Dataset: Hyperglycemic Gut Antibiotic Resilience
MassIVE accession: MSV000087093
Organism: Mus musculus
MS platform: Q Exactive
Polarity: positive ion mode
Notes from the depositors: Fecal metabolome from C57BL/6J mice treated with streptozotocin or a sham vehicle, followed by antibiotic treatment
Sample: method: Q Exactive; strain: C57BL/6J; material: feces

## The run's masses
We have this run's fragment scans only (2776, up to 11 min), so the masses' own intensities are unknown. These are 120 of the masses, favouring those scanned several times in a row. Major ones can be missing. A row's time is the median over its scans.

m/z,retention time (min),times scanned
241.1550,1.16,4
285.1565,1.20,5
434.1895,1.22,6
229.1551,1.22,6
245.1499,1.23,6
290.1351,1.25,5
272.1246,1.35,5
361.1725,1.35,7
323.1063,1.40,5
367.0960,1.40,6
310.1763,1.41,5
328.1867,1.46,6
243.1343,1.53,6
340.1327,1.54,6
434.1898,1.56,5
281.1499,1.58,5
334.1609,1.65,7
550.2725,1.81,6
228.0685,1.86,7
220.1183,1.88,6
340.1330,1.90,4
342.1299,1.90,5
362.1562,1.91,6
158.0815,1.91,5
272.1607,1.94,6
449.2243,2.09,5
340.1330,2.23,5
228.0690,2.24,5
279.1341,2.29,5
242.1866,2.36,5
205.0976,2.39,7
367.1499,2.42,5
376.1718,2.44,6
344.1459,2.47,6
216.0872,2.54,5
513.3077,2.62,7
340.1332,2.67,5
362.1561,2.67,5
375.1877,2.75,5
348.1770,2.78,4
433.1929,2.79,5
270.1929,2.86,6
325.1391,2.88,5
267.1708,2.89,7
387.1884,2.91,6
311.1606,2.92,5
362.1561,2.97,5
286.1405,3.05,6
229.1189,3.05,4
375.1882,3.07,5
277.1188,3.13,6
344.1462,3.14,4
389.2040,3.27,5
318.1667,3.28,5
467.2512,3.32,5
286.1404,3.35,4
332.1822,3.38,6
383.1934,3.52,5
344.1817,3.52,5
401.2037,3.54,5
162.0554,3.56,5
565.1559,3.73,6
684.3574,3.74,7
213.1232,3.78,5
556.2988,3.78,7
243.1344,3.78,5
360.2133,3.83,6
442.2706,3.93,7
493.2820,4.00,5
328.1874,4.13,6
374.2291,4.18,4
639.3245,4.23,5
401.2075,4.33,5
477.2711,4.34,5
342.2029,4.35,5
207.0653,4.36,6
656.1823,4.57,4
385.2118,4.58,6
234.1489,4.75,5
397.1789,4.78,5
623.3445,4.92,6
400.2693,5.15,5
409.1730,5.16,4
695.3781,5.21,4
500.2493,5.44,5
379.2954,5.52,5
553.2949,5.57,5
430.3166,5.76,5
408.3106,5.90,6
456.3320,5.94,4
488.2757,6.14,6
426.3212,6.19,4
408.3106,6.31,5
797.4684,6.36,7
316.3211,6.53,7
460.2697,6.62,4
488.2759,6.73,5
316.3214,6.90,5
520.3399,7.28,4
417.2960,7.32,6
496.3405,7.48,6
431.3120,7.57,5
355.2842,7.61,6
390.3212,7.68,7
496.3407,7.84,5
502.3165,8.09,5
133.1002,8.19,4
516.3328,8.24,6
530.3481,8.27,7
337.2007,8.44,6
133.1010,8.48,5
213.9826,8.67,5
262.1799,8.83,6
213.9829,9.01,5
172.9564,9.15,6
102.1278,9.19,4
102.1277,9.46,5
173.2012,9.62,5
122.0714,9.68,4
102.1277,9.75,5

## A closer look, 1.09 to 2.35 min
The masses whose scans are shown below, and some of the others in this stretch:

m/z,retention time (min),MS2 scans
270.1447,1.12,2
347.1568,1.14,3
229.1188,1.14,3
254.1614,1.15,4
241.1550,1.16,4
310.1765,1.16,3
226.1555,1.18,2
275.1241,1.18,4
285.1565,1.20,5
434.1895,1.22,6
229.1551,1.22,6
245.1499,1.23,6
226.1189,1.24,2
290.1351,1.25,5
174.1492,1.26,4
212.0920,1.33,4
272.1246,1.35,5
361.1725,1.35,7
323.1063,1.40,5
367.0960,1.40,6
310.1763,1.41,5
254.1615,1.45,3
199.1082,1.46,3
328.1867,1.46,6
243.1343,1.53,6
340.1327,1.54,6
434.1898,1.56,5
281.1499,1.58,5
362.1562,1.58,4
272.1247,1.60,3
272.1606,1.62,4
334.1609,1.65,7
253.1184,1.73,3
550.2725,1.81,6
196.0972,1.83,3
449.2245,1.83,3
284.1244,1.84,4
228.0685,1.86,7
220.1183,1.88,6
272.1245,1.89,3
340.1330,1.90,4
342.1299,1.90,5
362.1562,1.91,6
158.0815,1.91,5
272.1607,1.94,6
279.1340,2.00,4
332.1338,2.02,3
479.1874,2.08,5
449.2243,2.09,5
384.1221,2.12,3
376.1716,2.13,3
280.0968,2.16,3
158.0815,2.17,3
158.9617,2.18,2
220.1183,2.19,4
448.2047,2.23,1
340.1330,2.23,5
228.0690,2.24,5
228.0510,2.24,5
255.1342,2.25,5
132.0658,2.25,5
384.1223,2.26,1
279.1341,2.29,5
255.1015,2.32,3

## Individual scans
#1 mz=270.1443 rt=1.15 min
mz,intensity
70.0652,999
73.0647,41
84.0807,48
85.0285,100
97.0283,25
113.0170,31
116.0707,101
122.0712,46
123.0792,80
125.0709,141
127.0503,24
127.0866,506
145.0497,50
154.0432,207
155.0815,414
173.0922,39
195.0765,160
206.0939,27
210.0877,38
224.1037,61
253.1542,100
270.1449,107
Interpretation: [M+H]+ of C12H19N3O4; probably Gly-Pro-Pro, NCC(=O)N1CCCC1C(=O)N1CCCC1C(=O)O or a near isomer. Confidence 0.77.
Assigned peaks: 270.1449 = C12H20N3O4+ precursor; 224.1037 = C10H14N3O3+; 195.0765 = C9H11N2O3+; 155.0815 = C7H11N2O2+; 145.0497 = C6H9O4+; 127.0866 = C6H11N2O+; 125.0709 = C6H9N2O+; 122.0712 = C6H8N3+; 116.0707 = C5H10NO2+; 85.0285 = C4H5O2+; 84.0807 = C5H10N+; 73.0647 = C4H9O+; 70.0652 = C4H8N+

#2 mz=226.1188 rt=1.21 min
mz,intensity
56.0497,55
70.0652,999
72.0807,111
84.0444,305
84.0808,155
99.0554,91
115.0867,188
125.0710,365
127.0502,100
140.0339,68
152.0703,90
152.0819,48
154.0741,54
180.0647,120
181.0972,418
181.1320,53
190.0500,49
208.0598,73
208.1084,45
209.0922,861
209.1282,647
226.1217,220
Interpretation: Ion C10H16N3O3+, likely [M+H]+ of C10H15N3O3; structure open. Confidence 0.78.
Chance of each structure for C10H15N3O3 [M+H]+: 15% NC(=O)CCC1NC(=O)C2CCCN2C1=O (in silico); 5% NC(=O)C1CCC(=O)N2CCCC2C(=O)N1; 80% not listed
Assigned peaks: 209.0922 = C10H13N2O3+; 208.1084 = C10H14N3O2+; 181.0972 = C9H13N2O2+; 180.0647 = C9H10NO3+; 152.0819 = C7H10N3O+; 152.0703 = C8H10NO2+; 140.0339 = C6H6NO3+; 127.0502 = C5H7N2O2+; 125.0710 = C6H9N2O+; 115.0867 = C5H11N2O+; 99.0554 = C4H7N2O+; 84.0808 = C5H10N+; 84.0444 = C4H6NO+; 72.0807 = C4H10N+; 70.0652 = C4H8N+; 56.0497 = C3H6N+

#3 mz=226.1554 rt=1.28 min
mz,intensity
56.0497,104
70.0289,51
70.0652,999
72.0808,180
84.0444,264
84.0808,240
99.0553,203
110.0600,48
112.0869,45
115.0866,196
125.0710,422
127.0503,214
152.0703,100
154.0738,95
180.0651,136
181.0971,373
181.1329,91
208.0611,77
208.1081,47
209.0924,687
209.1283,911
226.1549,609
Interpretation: Ion formula probably C11H20N3O2+. A better scan would help confirm this. Confidence 0.87.
Assigned peaks: 226.1549 = C11H20N3O2+ precursor; 209.1283 = C11H17N2O2+; 181.1329 = C10H17N2O+; 181.0971 = C9H13N2O2+; 152.0703 = C8H10NO2+; 127.0503 = C5H7N2O2+; 125.0710 = C6H9N2O+; 115.0866 = C5H11N2O+; 112.0869 = C5H10N3+; 110.0600 = C6H8NO+; 99.0553 = C4H7N2O+; 84.0808 = C5H10N+; 84.0444 = C4H6NO+; 72.0808 = C4H10N+; 70.0652 = C4H8N+; 70.0289 = C3H4NO+; 56.0497 = C3H6N+

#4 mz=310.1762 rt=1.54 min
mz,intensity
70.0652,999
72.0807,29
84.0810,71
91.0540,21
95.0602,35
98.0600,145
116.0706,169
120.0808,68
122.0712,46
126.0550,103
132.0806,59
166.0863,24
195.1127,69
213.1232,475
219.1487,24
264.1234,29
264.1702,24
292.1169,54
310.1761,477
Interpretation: [M+H]+ of C15H23N3O4; probably Pro-Pro-Pro, O=C(O)C1CCCN1C(=O)C1CCCN1C(=O)C1CCCN1 or a near isomer. Confidence 0.77.
Assigned peaks: 310.1761 = C15H24N3O4+ precursor; 213.1232 = C10H17N2O3+; 195.1127 = C10H15N2O2+; 132.0806 = C9H10N+; 126.0550 = C6H8NO2+; 122.0712 = C6H8N3+; 120.0808 = C8H10N+; 116.0706 = C5H10NO2+; 98.0600 = C5H8NO+; 84.0810 = C5H10N+; 70.0652 = C4H8N+

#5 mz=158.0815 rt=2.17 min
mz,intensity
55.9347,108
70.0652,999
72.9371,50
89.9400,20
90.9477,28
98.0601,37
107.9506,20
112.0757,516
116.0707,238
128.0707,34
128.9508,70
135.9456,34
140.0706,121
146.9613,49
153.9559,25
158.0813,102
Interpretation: [M+H]+ of C7H11NO3, probably N-acetylproline, CC(=O)N1CCCC1C(=O)O. Confidence 0.84.
Chance of each structure for C7H11NO3 [M+H]+: 84% N-acetylproline, CC(=O)N1CCCC1C(=O)O; 16% not listed
Assigned peaks: 158.0813 = C7H12NO3+ precursor; 140.0706 = C7H10NO2+; 116.0707 = C5H10NO2+; 112.0757 = C6H10NO+; 70.0652 = C4H8N+ pyrrolinium (proline/pyrrolidine immonium)

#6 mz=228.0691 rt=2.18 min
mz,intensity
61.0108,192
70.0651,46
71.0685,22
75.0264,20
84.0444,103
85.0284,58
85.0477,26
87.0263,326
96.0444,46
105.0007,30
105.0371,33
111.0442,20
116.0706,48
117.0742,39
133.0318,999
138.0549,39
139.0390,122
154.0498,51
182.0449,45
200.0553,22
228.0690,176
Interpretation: Ion formula probably C10H14NO3S+. Confidence 0.83.
Chance of each structure for C10H14NO3S [M]+: 21% CSCCC(C(=O)O)[n+]1cccc(O)c1 (in silico); 79% not listed
Assigned peaks: 228.0690 = C10H14NO3S+ precursor; 154.0498 = C7H8NO3+; 139.0390 = C7H7O3+; 133.0318 = C5H9O2S+; 116.0706 = C5H10NO2+; 96.0444 = C5H6NO+; 87.0263 = C4H7S+; 85.0284 = C4H5O2+; 84.0444 = C4H6NO+; 70.0651 = C4H8N+; 61.0108 = C2H5S+

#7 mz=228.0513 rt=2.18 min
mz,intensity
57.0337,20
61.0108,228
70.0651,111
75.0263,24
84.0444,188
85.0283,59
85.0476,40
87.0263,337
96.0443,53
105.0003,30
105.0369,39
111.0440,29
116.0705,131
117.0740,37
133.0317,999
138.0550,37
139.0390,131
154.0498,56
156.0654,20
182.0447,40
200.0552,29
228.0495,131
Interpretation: Ion formula probably C9H10NO6+. A better scan would help confirm this. Some main peaks are unassigned, so the spectrum may be mixed.

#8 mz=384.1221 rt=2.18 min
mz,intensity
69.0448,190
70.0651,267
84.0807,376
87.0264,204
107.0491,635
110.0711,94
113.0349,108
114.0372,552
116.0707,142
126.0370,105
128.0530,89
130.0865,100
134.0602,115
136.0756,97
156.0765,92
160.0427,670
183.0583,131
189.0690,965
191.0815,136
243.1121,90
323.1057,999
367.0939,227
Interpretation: Ion C16H22N3O6S+, likely [M+H]+ of C16H21N3O6S; structure open. Confidence 0.80.
Chance of each structure for C16H21N3O6S [M+H]+: 50% amoxicilloic acid, CC1(C)SC(C(NC(=O)C(N)c2ccc(O)cc2)C(=O)O)NC1C(=O)O; 4% CC(C)(S)C(N=CC(NC(=O)C(N)c1ccc(O)cc1)C(=O)O)C(=O)O; 46% not listed
Assigned peaks: 367.0939 = C16H19N2O6S+; 323.1057 = C15H19N2O4S+; 243.1121 = C14H15N2O2+; 191.0815 = C10H11N2O2+; 183.0583 = C8H11N2OS+; 160.0427 = C6H10NO2S+; 156.0765 = C6H10N3O2+; 136.0756 = C8H10NO+; 134.0602 = C8H8NO+; 130.0865 = C6H12NO2+; 128.0530 = C6H10NS+; 126.0370 = C6H8NS+; 116.0707 = C5H10NO2+; 114.0372 = C5H8NS+; 113.0349 = C4H5N2O2+; 110.0711 = C5H8N3+; 107.0491 = C7H7O+; 87.0264 = C4H7S+; 84.0807 = C5H10N+; 70.0651 = C4H8N+; 69.0448 = C3H5N2+

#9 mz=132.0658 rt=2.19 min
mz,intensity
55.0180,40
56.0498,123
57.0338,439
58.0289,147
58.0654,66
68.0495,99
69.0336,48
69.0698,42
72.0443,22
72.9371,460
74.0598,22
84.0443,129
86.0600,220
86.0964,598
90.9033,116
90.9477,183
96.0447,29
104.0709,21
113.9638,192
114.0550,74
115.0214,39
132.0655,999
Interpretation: Ion C5H10NO3+, likely [M+H]+ of C5H9NO3; structure open.

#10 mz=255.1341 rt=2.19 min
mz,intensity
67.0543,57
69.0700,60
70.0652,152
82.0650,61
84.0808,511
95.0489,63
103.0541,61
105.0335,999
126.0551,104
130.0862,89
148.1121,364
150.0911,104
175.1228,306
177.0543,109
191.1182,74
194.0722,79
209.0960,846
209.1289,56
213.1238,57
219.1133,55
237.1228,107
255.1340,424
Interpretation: Ion C12H19N2O4+, likely [M+H]+ of C12H18N2O4; structure open. Confidence 0.75.
Assigned peaks: 255.1340 = C12H19N2O4+ precursor; 237.1228 = C12H17N2O3+; 219.1133 = C12H15N2O2+; 213.1238 = C10H17N2O3+; 209.1289 = C11H17N2O2+; 191.1182 = C11H15N2O+; 177.0543 = C10H9O3+; 175.1228 = C11H15N2+; 150.0911 = C9H12NO+; 148.1121 = C10H14N+; 130.0862 = C6H12NO2+; 126.0551 = C6H8NO2+; 105.0335 = C7H5O+; 103.0541 = C8H7+; 95.0489 = C6H7O+; 84.0808 = C5H10N+; 82.0650 = C5H8N+; 70.0652 = C4H8N+; 69.0700 = C5H9+; 67.0543 = C5H7+

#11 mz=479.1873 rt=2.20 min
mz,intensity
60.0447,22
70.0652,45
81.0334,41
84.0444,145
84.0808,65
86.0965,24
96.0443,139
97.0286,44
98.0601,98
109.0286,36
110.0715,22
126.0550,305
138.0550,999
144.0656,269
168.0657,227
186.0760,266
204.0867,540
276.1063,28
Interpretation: [M+H-H2O]+ of C19H32N2O13; probably (NAG)(NAM)-None, CC(=O)NC1C(OC2C(CO)OC(O)C(NC(C)=O)C2OC(C)C(=O)O)OC(CO)C(O)C1O or a near isomer. Confidence 0.81.
Chance of each structure: 48% (NAG)(NAM)-None, CC(=O)NC1C(OC2C(CO)OC(O)C(NC(C)=O)C2OC(C)C(=O)O)OC(CO)C(O)C1O as [M+H-H2O]+; 7% (NAG)(anNAM)-None, CC(=O)NC1C(OC2C3COC(O3)C(NC(C)=O)C2OC(C)C(=O)O)OC(CO)C(O)C1O as [M+H]+; 7% beta-MurNAc-(1->4)-GlcpNAc, CC(=O)NC1C(O)OC(CO)C(OC2OC(CO)C(O)C(OC(C)C(=O)O)C2NC(C)=O)C1O as [M+H-H2O]+; 3% CC(=O)NC1C(OC(=O)C(C)OC2C(O)C(CO)OC(O)C2NC(C)=O)OC(CO)C(O)C1O as [M+H-H2O]+; 35% not listed
Assigned peaks: 204.0867 = C8H14NO5+; 186.0760 = C8H12NO4+; 168.0657 = C8H10NO3+; 144.0656 = C6H10NO3+; 138.0550 = C7H8NO2+; 126.0550 = C6H8NO2+; 98.0601 = C5H8NO+; 97.0286 = C5H5O2+; 96.0443 = C5H6NO+; 84.0808 = C5H10N+; 84.0444 = C4H6NO+; 81.0334 = C5H5O+; 70.0652 = C4H8N+

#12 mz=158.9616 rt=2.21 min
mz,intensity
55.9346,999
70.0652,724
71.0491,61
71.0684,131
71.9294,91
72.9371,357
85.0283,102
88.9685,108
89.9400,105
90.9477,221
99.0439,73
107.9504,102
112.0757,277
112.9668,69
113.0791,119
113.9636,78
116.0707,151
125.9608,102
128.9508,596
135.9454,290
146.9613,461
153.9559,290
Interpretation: Likely salt cluster ion. Confidence 0.97.

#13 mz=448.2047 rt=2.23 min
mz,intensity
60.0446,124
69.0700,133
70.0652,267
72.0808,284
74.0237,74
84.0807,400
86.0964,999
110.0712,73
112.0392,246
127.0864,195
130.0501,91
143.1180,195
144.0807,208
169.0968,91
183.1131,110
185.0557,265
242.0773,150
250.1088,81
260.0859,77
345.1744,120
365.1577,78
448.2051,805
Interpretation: By mass alone: 144.0807 C10H10N+, 143.1180 C7H15N2O+, 130.0501 C5H8NO3+, 112.0392 C5H6NO2+, 110.0712 C5H8N3+, 86.0964 C5H12N+, 84.0807 C5H10N+, 74.0237 C2H4NO2+, 72.0808 C4H10N+, 70.0652 C4H8N+, 69.0700 C5H9+, 60.0446 C2H6NO+. Possible markers: 86.0964 (leucine or isoleucine immonium), 84.0807 (lysine or pipecolate immonium), 70.0652 (proline immonium). Ranked ion formulas (unconfirmed): C17H30N5O9+ 0.15. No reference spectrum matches.

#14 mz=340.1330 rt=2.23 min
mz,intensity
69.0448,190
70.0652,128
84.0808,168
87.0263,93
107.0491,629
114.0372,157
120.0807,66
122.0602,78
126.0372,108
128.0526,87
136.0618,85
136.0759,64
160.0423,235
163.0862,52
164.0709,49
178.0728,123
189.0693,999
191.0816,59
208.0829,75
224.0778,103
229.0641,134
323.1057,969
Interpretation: Tentatively CC1(C)SC(CNC(=O)C(N)c2ccc(O)cc2)NC1C(=O)O (C15H21N3O4S, [M+H]+). Confidence 0.66. Class: Carboxylic acids and derivatives.
Chance of each structure for C15H21N3O4S [M+H]+: 66% CC1(C)SC(CNC(=O)C(N)c2ccc(O)cc2)NC1C(=O)O; 34% not listed
Assigned peaks: 323.1057 = C15H19N2O4S+; 229.0641 = C9H13N2O3S+; 191.0816 = C10H11N2O2+; 189.0693 = C7H13N2O2S+; 178.0728 = C9H10N2O2+•; 164.0709 = C9H10NO2+; 163.0862 = C9H11N2O+; 160.0423 = C6H10NO2S+; 136.0759 = C8H10NO+; 128.0526 = C6H10NS+; 126.0372 = C6H8NS+; 122.0602 = C7H8NO+; 120.0807 = C8H10N+; 114.0372 = C5H8NS+; 107.0491 = C7H7O+; 87.0263 = C4H7S+; 84.0808 = C5H10N+; 70.0652 = C4H8N+; 69.0448 = C3H5N2+

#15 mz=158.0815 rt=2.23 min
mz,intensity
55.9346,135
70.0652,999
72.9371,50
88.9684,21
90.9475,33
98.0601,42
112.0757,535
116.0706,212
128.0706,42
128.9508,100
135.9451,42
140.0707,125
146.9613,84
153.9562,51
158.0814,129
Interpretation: [M+H]+ of C7H11NO3, probably N-acetylproline, CC(=O)N1CCCC1C(=O)O. Confidence 0.84. Class: Carboxylic acids and derivatives.
Chance of each structure for C7H11NO3 [M+H]+: 84% N-acetylproline, CC(=O)N1CCCC1C(=O)O; 16% not listed
Assigned peaks: 158.0814 = C7H12NO3+ precursor; 140.0707 = C7H10NO2+; 128.0706 = C6H10NO2+; 116.0706 = C5H10NO2+; 112.0757 = C6H10NO+; 98.0601 = C5H8NO+; 70.0652 = C4H8N+ pyrrolinium (proline/pyrrolidine immonium)

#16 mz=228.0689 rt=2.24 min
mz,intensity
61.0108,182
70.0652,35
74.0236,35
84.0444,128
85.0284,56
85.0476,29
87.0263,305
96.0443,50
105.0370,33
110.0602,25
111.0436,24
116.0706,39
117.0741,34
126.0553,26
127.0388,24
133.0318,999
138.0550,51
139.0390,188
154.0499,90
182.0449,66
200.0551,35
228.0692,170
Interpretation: Ion formula probably C10H14NO3S+. Confidence 0.83.
Chance of each structure for C10H14NO3S [M]+: 21% CSCCC(C(=O)O)[n+]1cccc(O)c1 (in silico); 79% not listed
Assigned peaks: 228.0692 = C10H14NO3S+ precursor; 154.0499 = C7H8NO3+; 139.0390 = C7H7O3+; 138.0550 = C7H8NO2+; 133.0318 = C5H9O2S+; 96.0443 = C5H6NO+; 87.0263 = C4H7S+; 85.0284 = C4H5O2+; 84.0444 = C4H6NO+; 61.0108 = C2H5S+

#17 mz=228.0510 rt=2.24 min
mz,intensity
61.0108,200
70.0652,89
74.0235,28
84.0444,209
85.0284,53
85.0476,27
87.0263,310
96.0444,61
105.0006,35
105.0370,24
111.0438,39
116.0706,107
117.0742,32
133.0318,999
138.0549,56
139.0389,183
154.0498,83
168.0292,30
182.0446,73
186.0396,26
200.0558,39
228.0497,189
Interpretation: Ion formula probably C9H10NO6+. A better scan would help confirm this. Some main peaks are unassigned, so the spectrum may be mixed.

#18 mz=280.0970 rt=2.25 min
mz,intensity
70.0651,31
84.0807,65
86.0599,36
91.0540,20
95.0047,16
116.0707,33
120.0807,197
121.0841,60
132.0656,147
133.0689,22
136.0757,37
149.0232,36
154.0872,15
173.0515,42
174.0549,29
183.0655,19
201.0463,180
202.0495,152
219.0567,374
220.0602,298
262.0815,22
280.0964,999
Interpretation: Likely calcium adduct ion: CaC11H18N3O3+. Confidence 0.67.

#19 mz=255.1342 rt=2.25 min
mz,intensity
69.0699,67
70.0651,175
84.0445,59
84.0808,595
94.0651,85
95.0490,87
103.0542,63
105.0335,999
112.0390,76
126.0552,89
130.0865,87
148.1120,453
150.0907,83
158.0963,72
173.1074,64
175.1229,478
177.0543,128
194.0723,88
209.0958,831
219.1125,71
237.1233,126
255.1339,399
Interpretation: Ion C12H19N2O4+, likely [M+H]+ of C12H18N2O4; structure open. Confidence 0.75.
Assigned peaks: 255.1339 = C12H19N2O4+ precursor; 237.1233 = C12H17N2O3+; 219.1125 = C12H15N2O2+; 177.0543 = C10H9O3+; 175.1229 = C11H15N2+; 173.1074 = C11H13N2+; 158.0963 = C11H12N+; 150.0907 = C9H12NO+; 148.1120 = C10H14N+; 130.0865 = C6H12NO2+; 126.0552 = C6H8NO2+; 112.0390 = C5H6NO2+; 105.0335 = C7H5O+; 103.0542 = C8H7+; 95.0490 = C6H7O+; 94.0651 = C6H8N+; 84.0808 = C5H10N+; 84.0445 = C4H6NO+; 70.0651 = C4H8N+; 69.0699 = C5H9+

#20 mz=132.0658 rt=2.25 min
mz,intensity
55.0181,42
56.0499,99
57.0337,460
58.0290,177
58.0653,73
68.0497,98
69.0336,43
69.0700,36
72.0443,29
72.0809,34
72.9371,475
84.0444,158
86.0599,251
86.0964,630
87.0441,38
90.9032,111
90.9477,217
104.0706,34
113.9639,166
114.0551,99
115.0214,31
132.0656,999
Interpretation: Ion C5H10NO3+, likely [M+H]+ of C5H9NO3; structure open.

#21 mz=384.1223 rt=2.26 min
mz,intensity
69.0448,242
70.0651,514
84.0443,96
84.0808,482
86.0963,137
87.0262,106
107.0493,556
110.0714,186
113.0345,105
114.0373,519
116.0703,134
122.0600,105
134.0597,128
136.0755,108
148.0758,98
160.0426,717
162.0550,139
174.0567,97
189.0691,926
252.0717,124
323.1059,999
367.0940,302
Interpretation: Ion C16H22N3O6S+, likely [M+H]+ of C16H21N3O6S; structure open. Confidence 0.78.
Chance of each structure for C16H21N3O6S [M+H]+: 50% amoxicilloic acid, CC1(C)SC(C(NC(=O)C(N)c2ccc(O)cc2)C(=O)O)NC1C(=O)O; 4% CC(C)(S)C(N=CC(NC(=O)C(N)c1ccc(O)cc1)C(=O)O)C(=O)O; 46% not listed
Assigned peaks: 367.0940 = C16H19N2O6S+; 323.1059 = C15H19N2O4S+; 252.0717 = C15H12N2S+•; 162.0550 = C9H8NO2+; 160.0426 = C6H10NO2S+; 148.0758 = C9H10NO+; 136.0755 = C8H10NO+; 134.0597 = C8H8NO+; 122.0600 = C7H8NO+; 116.0703 = C5H10NO2+; 114.0373 = C5H8NS+; 113.0345 = C4H5N2O2+; 110.0714 = C5H8N3+; 107.0493 = C7H7O+; 87.0262 = C4H7S+; 86.0963 = C5H12N+; 84.0808 = C5H10N+; 84.0443 = C4H6NO+; 70.0651 = C4H8N+; 69.0448 = C3H5N2+

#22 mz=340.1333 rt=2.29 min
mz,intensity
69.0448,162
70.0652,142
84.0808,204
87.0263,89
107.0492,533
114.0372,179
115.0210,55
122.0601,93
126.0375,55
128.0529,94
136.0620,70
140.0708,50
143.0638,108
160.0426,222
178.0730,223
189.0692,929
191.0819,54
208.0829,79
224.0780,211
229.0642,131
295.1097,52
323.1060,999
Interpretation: Tentatively CC1(C)SC(CNC(=O)C(N)c2ccc(O)cc2)NC1C(=O)O (C15H21N3O4S, [M+H]+). Confidence 0.65.
Chance of each structure for C15H21N3O4S [M+H]+: 65% CC1(C)SC(CNC(=O)C(N)c2ccc(O)cc2)NC1C(=O)O; 35% not listed
Assigned peaks: 323.1060 = C15H19N2O4S+; 295.1097 = C14H19N2O3S+; 229.0642 = C9H13N2O3S+; 224.0780 = C10H12N2O4+•; 191.0819 = C10H11N2O2+; 189.0692 = C7H13N2O2S+; 178.0730 = C9H10N2O2+•; 160.0426 = C6H10NO2S+; 143.0638 = C6H11N2S+; 140.0708 = C7H10NO2+; 128.0529 = C6H10NS+; 126.0375 = C6H8NS+; 122.0601 = C7H8NO+; 115.0210 = C5H7OS+; 114.0372 = C5H8NS+; 107.0492 = C7H7O+; 87.0263 = C4H7S+; 84.0808 = C5H10N+; 70.0652 = C4H8N+; 69.0448 = C3H5N2+

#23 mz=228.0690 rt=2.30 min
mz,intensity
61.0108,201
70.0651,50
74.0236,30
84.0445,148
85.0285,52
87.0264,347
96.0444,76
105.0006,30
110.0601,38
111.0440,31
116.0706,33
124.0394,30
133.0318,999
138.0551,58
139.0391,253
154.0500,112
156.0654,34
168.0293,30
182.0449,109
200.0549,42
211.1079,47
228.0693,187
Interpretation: Ion formula probably C10H14NO3S+. Confidence 0.83.
Chance of each structure for C10H14NO3S [M]+: 21% CSCCC(C(=O)O)[n+]1cccc(O)c1 (in silico); 79% not listed
Assigned peaks: 228.0693 = C10H14NO3S+ precursor; 154.0500 = C7H8NO3+; 139.0391 = C7H7O3+; 138.0551 = C7H8NO2+; 133.0318 = C5H9O2S+; 96.0444 = C5H6NO+; 87.0264 = C4H7S+; 85.0285 = C4H5O2+; 84.0445 = C4H6NO+; 70.0651 = C4H8N+; 61.0108 = C2H5S+

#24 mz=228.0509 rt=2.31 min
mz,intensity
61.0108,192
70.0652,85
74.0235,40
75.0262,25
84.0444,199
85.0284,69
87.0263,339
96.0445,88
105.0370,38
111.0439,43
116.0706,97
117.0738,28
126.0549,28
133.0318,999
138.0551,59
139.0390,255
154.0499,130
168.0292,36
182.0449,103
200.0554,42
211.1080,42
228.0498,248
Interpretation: Ion formula probably C9H10NO6+. A better scan would help confirm this. Some main peaks are unassigned, so the spectrum may be mixed.

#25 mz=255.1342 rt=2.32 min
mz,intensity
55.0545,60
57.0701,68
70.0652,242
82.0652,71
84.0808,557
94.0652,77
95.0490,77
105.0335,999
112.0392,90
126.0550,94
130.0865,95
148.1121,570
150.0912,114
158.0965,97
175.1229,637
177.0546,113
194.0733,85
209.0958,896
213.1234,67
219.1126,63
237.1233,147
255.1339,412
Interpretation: Ion C12H19N2O4+, likely [M+H]+ of C12H18N2O4; structure open. Confidence 0.75.
Assigned peaks: 255.1339 = C12H19N2O4+ precursor; 237.1233 = C12H17N2O3+; 219.1126 = C12H15N2O2+; 213.1234 = C10H17N2O3+; 177.0546 = C10H9O3+; 175.1229 = C11H15N2+; 158.0965 = C11H12N+; 150.0912 = C9H12NO+; 148.1121 = C10H14N+; 130.0865 = C6H12NO2+; 126.0550 = C6H8NO2+; 112.0392 = C5H6NO2+; 105.0335 = C7H5O+; 95.0490 = C6H7O+; 94.0652 = C6H8N+; 84.0808 = C5H10N+; 82.0652 = C5H8N+; 70.0652 = C4H8N+; 57.0701 = C4H9+; 55.0545 = C4H7+

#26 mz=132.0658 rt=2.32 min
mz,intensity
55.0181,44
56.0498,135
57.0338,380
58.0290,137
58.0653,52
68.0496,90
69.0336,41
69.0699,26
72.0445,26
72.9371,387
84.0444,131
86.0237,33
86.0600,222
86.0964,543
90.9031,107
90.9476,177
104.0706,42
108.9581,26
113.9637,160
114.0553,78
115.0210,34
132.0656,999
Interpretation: Ion C5H10NO3+, likely [M+H]+ of C5H9NO3; structure open.

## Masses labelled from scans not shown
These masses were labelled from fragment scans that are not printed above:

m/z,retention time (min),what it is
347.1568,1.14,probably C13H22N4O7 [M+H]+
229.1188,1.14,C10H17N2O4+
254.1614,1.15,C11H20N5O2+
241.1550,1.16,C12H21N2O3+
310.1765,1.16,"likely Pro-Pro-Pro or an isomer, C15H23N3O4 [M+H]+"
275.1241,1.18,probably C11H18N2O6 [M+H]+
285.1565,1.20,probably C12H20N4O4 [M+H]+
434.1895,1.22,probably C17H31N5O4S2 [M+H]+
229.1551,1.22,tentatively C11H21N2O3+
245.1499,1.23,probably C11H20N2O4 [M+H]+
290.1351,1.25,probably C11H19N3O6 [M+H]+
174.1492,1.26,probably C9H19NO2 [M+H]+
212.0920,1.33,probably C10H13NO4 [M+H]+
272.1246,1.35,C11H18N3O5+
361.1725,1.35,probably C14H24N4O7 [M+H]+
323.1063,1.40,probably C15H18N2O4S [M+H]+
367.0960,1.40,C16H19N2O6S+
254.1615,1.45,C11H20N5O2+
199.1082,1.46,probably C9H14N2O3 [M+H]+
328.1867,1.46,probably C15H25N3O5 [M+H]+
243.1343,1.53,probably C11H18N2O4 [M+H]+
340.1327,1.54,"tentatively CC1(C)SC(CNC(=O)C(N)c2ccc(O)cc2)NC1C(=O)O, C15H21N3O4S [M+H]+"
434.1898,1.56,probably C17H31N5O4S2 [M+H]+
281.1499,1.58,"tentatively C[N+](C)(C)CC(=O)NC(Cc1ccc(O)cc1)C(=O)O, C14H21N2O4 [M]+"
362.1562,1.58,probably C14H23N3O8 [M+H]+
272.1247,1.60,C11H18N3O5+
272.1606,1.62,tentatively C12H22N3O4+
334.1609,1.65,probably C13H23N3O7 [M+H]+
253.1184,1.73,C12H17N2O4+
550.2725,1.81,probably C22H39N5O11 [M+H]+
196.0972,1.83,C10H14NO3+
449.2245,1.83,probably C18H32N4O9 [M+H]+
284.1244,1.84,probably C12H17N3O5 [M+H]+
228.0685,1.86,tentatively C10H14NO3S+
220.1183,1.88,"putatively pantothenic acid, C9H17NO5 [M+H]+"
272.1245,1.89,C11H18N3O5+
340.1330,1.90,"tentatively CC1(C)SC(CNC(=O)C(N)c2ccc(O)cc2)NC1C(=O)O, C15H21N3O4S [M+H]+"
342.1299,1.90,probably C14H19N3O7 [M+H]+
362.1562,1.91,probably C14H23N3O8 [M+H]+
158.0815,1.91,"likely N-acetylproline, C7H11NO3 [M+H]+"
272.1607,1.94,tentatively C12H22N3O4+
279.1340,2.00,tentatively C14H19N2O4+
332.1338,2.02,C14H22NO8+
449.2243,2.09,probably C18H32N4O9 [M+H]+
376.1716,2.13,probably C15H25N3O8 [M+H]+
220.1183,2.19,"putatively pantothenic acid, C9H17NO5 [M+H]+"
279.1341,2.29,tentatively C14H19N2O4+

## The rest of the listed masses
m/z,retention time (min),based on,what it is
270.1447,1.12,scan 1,"likely Gly-Pro-Pro or an isomer, C12H19N3O4 [M+H]+"
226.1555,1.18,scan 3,tentatively C11H20N3O2+
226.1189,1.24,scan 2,probably C10H15N3O3 [M+H]+
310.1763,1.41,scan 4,"likely Pro-Pro-Pro or an isomer, C15H23N3O4 [M+H]+"
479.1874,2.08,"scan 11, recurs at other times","likely (NAG)(NAM)-None or an isomer, C19H32N2O13 [M+H-H2O]+ (perhaps background, or a peak's tail)"
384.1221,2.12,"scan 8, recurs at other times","probably C16H21N3O6S [M+H]+ (perhaps background, or a peak's tail)"
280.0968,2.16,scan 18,probably a calcium adduct ion
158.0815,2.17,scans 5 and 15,"likely N-acetylproline, C7H11NO3 [M+H]+"
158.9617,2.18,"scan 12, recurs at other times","probably a salt cluster ion (perhaps background, or a peak's tail)"
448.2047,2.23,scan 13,not assigned
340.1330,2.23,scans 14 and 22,"tentatively CC1(C)SC(CNC(=O)C(N)c2ccc(O)cc2)NC1C(=O)O, C15H21N3O4S [M+H]+"
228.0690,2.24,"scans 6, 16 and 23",tentatively C10H14NO3S+
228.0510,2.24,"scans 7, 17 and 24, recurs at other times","tentatively C9H10NO6+ (the spectrum may be mixed) (perhaps background, or a peak's tail)"
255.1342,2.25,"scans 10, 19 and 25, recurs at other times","probably C12H18N2O4 [M+H]+ (perhaps background, or a peak's tail)"
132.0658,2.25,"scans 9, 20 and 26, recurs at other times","probably C5H9NO3 [M+H]+ (perhaps background, or a peak's tail)"
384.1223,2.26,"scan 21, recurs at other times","probably C16H21N3O6S [M+H]+ (perhaps background, or a peak's tail)"
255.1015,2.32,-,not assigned